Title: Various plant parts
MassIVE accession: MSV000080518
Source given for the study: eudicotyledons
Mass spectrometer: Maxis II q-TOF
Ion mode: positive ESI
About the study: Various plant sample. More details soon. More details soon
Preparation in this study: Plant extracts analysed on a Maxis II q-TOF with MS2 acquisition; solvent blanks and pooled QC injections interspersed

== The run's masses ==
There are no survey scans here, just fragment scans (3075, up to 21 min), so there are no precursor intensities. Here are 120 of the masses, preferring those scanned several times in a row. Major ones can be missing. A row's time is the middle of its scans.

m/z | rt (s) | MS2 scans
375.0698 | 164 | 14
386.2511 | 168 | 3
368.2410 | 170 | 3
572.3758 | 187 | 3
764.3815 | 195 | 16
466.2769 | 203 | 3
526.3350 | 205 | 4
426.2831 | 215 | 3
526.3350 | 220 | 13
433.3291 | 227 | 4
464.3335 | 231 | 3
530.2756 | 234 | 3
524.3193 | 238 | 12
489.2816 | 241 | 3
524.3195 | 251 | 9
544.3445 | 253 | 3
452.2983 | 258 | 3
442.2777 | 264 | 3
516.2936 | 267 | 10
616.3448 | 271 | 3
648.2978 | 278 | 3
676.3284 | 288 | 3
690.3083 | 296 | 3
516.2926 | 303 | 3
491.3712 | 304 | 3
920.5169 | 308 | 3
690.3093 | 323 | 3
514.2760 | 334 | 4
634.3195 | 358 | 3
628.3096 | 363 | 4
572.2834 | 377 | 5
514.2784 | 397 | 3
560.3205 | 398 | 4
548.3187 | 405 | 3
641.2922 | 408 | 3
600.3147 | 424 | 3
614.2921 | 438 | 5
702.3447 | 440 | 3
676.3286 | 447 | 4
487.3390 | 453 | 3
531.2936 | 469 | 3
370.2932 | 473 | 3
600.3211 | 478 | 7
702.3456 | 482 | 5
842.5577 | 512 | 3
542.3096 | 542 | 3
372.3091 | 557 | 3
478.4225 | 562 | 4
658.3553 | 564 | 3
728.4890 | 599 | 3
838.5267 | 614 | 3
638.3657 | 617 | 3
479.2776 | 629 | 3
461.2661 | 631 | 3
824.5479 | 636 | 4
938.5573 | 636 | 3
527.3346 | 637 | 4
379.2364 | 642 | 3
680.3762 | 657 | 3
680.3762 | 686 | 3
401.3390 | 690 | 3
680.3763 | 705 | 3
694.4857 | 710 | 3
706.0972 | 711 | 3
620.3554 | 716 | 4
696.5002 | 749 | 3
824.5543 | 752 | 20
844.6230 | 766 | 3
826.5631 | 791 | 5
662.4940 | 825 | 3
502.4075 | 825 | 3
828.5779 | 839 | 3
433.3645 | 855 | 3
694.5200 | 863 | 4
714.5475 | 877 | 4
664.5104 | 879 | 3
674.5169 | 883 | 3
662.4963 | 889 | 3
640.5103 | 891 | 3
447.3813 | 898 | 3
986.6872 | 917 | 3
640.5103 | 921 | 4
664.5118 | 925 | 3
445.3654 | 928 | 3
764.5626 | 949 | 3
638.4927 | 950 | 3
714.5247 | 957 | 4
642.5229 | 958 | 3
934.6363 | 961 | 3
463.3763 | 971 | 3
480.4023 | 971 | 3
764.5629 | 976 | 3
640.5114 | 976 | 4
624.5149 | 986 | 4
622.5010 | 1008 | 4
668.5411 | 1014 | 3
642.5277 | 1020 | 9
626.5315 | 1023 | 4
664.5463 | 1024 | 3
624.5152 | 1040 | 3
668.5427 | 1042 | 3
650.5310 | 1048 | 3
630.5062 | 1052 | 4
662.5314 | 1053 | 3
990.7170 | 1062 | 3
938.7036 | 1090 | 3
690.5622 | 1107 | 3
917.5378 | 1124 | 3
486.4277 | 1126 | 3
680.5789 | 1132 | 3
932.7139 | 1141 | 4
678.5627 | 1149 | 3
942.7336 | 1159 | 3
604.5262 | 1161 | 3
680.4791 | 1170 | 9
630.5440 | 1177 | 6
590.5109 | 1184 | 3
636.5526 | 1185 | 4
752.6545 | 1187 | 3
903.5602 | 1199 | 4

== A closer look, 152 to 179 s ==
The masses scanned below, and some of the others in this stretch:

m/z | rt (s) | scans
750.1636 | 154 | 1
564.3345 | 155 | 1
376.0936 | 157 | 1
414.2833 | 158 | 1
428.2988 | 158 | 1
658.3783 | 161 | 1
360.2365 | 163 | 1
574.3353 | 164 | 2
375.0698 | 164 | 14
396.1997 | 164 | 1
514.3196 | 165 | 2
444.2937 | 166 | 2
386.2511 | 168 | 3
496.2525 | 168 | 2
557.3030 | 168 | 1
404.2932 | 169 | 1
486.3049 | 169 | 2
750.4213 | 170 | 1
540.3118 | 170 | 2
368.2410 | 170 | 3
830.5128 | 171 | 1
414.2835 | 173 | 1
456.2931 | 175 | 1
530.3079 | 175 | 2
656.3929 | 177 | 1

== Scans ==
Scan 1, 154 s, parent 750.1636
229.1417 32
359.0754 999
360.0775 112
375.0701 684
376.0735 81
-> Formula candidates: C36H32NO17+, score 0.17.

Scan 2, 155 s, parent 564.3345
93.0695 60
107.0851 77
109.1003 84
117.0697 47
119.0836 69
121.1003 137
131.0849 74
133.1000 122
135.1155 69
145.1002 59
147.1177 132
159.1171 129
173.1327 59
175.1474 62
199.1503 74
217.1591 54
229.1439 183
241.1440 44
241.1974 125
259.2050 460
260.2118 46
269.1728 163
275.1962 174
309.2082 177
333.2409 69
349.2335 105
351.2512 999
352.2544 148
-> Likely formula C27H46O11 ([M+NH4]+, ion C27H50NO11+). Confidence 0.98.
Assigned peaks: 93.0695 C7H9+; 107.0851 C8H11+; 109.1003 C8H13+; 117.0697 C9H9+; 131.0849 C10H11+; 173.1327 C13H17+; 175.1474 C13H19+; 217.1591 C15H21O+; 229.1439 C12H21O4+; 241.1440 C13H21O4+; 259.2050 C18H27O+; 269.1728 C15H25O4+; 309.2082 C21H27NO+•; 351.2512 C21H35O4+

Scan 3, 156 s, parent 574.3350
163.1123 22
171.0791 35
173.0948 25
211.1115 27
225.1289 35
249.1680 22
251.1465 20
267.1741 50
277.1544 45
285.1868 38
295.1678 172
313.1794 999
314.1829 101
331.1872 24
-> Likely formula C32H44O8 ([M+NH4]+, ion C32H48NO8+). Confidence 0.93. Class: Prenol lipids.
Assigned peaks: 267.1741 C19H23O+; 295.1678 C20H23O2+; 313.1794 C20H25O3+

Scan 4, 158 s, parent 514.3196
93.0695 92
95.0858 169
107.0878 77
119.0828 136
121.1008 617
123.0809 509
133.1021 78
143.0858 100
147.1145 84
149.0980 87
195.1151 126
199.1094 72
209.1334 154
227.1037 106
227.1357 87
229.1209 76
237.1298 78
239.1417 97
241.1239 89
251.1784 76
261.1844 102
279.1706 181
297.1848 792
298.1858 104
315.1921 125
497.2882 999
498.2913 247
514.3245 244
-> Low-mass fragments fit 143.0858 C11H11+, 123.0809 C8H11O+, 95.0858 C7H11+, 93.0695 C7H9+.

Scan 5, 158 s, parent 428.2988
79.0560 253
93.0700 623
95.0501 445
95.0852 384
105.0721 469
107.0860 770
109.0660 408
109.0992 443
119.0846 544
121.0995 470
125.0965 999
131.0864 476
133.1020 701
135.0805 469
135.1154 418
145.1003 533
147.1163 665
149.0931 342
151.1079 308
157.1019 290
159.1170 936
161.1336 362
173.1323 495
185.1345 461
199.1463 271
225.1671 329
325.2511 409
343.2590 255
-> Best ion formula, uncertain: C23H42NO6+.

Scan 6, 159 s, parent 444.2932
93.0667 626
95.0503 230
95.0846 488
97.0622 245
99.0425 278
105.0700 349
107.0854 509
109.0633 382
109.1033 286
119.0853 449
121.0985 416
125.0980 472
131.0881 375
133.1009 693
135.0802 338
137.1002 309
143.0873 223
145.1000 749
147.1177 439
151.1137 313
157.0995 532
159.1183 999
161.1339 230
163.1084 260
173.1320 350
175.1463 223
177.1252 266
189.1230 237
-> Low-mass fragments fit 173.1320 C13H17+, 119.0853 C9H11+, 107.0854 C8H11+, 105.0700 C8H9+, 95.0846 C7H11+.

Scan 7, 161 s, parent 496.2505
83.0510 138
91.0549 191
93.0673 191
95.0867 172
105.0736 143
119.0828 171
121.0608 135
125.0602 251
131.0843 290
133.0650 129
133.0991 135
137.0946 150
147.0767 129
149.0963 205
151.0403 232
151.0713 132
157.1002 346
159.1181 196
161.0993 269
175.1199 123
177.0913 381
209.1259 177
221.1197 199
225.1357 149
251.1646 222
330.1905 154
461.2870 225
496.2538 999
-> Best ion formula, uncertain: C25H38NO9+. Confidence 0.54.
Assigned peaks: 91.0549 C7H7+; 125.0602 C7H9O2+; 131.0843 C10H11+; 133.0650 C9H9O+; 149.0963 C10H13O+; 157.1002 C12H13+; 177.0913 C11H13O2+; 221.1197 C16H15N+•; 225.1357 C12H19NO3+•; 251.1646 C15H23O3+; 330.1905 C16H28NO6+ loss of C9H10O3; 496.2538 C25H38NO9+ (precursor)

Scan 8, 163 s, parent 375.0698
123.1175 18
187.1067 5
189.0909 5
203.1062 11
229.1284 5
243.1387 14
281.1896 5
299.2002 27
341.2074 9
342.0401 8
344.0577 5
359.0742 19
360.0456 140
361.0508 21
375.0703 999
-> Best ion formula, uncertain: C18H15O9+. Confidence 0.54.
Assigned peaks: 360.0456 C17H12O9+•; 375.0703 C18H15O9+ (precursor)

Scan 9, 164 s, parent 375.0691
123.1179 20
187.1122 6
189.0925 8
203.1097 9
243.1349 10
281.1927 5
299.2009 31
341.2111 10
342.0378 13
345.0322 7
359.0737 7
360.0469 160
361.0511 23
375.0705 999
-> Best ion formula, uncertain: C18H15O9+. Confidence 0.54.
Assigned peaks: 360.0469 C17H12O9+•; 375.0705 C18H15O9+ (precursor)

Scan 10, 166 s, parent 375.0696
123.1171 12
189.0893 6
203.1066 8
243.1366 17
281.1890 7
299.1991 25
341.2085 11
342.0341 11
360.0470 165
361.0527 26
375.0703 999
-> Best ion formula, uncertain: C18H15O9+. Confidence 0.54.
Assigned peaks: 360.0470 C17H12O9+•; 375.0703 C18H15O9+ (precursor)

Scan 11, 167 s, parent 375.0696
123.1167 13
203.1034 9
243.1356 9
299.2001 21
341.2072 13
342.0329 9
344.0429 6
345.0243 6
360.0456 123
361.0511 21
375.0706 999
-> Low-mass fragments fit 123.1167 C9H15+. Formula candidates: C16H15ClF3N2O3+, score 0.20.

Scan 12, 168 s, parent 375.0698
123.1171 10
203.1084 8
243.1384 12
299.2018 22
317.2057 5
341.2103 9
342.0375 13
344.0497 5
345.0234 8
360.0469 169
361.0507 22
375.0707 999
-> Best ion formula, uncertain: C18H15O9+. Confidence 0.54.
Assigned peaks: 345.0234 C16H9O9+ loss of C2H6; 360.0469 C17H12O9+•; 375.0707 C18H15O9+ (precursor)

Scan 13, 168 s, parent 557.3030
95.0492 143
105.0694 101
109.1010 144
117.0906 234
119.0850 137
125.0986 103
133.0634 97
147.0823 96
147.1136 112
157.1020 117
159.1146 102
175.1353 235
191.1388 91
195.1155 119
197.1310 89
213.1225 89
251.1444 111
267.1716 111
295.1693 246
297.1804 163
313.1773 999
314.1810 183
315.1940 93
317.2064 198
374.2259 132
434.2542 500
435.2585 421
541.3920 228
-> Low-mass fragments fit 119.0850 C9H11+, 109.1010 C8H13+, 105.0694 C8H9+, 95.0492 C6H7O+.

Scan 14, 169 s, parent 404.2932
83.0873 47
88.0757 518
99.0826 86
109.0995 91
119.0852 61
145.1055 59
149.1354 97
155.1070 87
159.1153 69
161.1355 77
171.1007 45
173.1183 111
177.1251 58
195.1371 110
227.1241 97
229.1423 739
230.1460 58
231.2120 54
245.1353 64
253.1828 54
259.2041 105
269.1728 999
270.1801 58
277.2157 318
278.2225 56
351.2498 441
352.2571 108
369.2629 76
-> Low-mass fragments fit 155.1070 C9H15O2+, 119.0852 C9H11+, 88.0757 C4H10NO+.

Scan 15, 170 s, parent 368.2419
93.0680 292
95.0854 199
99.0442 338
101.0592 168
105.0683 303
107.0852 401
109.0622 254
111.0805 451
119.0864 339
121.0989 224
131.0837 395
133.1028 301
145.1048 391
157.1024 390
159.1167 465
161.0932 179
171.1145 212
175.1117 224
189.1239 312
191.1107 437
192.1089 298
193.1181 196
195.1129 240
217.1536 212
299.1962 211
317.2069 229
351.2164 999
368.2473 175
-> Best ion formula, uncertain: C20H34NO5+. Some main peaks are unassigned, so the spectrum may be mixed.

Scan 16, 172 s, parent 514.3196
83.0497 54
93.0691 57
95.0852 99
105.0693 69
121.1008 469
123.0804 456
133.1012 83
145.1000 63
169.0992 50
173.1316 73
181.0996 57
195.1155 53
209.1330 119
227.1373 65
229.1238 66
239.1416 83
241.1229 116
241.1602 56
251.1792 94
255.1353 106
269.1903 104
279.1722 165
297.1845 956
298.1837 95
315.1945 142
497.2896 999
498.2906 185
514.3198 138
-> Low-mass fragments fit 173.1316 C13H17+, 123.0804 C8H11O+, 105.0693 C8H9+, 95.0852 C7H11+, 93.0691 C7H9+, 83.0497 C5H7O+.

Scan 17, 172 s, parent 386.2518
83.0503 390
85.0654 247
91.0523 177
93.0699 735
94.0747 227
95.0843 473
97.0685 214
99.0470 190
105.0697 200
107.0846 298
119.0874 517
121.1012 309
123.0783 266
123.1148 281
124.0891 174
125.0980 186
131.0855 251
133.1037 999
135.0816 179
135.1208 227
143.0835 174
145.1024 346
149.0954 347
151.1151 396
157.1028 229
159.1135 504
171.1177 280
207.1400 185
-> Ion formula C20H36NO6+; adduct and structure open. This scan alone may not settle the call. Some main peaks are unassigned, so the spectrum may be mixed.

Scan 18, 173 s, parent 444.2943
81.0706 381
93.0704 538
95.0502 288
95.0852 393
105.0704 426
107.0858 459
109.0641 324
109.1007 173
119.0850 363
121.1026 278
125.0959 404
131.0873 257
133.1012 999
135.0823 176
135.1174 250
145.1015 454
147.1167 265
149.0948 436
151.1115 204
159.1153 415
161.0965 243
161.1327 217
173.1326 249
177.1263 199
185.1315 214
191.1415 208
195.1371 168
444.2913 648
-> Likely formula C23H38O7 ([M+NH4]+, ion C23H42NO7+). Confidence 0.84.
Assigned peaks: 81.0706 C6H9+; 93.0704 C7H9+; 95.0852 C7H11+; 105.0704 C8H9+; 107.0858 C8H11+; 109.0641 C7H9O+; 109.1007 C8H13+; 119.0850 C9H11+; 125.0959 C8H13O+; 149.0948 C10H13O+; 151.1115 C10H15O+; 161.0965 C11H13O+; 173.1326 C13H17+; 177.1263 C12H17O+; 185.1315 C14H17+; 191.1415 C13H19O+; 195.1371 C12H19O2+; 444.2913 C23H42NO7+ (precursor)

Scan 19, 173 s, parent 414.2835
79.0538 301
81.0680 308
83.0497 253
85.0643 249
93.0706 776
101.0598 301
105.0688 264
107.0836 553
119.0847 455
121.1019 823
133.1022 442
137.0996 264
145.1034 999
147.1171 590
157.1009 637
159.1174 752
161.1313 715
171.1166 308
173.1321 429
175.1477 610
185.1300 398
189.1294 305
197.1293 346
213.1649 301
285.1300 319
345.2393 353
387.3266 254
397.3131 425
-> Best ion formula, uncertain: C22H40NO6+. This scan alone may not settle the call.

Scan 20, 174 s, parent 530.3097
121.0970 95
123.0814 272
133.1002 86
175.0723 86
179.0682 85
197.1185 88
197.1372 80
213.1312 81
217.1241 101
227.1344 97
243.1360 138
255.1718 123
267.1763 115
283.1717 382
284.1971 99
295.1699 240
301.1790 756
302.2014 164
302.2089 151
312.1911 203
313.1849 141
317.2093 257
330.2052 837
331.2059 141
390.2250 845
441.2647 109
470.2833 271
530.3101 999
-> No confident match or formula.

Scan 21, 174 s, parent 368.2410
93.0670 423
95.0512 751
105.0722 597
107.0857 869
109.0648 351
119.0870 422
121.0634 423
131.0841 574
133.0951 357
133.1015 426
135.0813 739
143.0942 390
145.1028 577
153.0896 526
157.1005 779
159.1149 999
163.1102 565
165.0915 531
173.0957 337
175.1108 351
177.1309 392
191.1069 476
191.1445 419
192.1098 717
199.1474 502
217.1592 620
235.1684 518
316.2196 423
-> Ion formula C20H34NO5+; adduct and structure open.

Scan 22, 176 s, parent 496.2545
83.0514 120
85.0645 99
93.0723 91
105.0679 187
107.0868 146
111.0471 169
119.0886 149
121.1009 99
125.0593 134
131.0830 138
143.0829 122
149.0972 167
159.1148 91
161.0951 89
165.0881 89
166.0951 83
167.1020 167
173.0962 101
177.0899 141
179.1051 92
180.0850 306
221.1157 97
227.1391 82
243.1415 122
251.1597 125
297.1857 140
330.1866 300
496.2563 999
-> No annotation.

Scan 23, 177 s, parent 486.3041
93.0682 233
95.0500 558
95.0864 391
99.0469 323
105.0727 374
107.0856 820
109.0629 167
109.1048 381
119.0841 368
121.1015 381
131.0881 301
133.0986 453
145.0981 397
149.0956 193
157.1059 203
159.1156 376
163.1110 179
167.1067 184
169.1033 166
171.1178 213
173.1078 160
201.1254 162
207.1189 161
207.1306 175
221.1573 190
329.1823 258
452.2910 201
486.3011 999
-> Low-mass fragments fit 107.0856 C8H11+.

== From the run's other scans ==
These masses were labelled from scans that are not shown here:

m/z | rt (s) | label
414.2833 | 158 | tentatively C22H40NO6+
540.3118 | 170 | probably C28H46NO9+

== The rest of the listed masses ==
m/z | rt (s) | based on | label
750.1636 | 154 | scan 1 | unknown
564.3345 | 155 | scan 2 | probably C27H46O11 [M+NH4]+
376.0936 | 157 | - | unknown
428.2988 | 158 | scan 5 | tentatively C23H42NO6+
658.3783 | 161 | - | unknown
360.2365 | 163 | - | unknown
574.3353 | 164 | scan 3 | probably C32H44O8 [M+NH4]+
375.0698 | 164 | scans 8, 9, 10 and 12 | tentatively C18H15O9+
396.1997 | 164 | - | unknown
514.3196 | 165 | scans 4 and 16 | unknown
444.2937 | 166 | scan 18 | probably C23H38O7 [M+NH4]+
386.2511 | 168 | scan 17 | probably C20H36NO6+ (the spectrum may be mixed)
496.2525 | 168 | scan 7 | tentatively C25H38NO9+
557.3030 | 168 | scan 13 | unknown
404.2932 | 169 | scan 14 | unknown
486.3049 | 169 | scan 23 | unknown
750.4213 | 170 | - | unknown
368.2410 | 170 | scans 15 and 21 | tentatively C20H34NO5+ (the spectrum may be mixed)
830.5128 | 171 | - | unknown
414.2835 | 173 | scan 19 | tentatively C22H40NO6+
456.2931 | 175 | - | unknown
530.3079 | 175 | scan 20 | unknown
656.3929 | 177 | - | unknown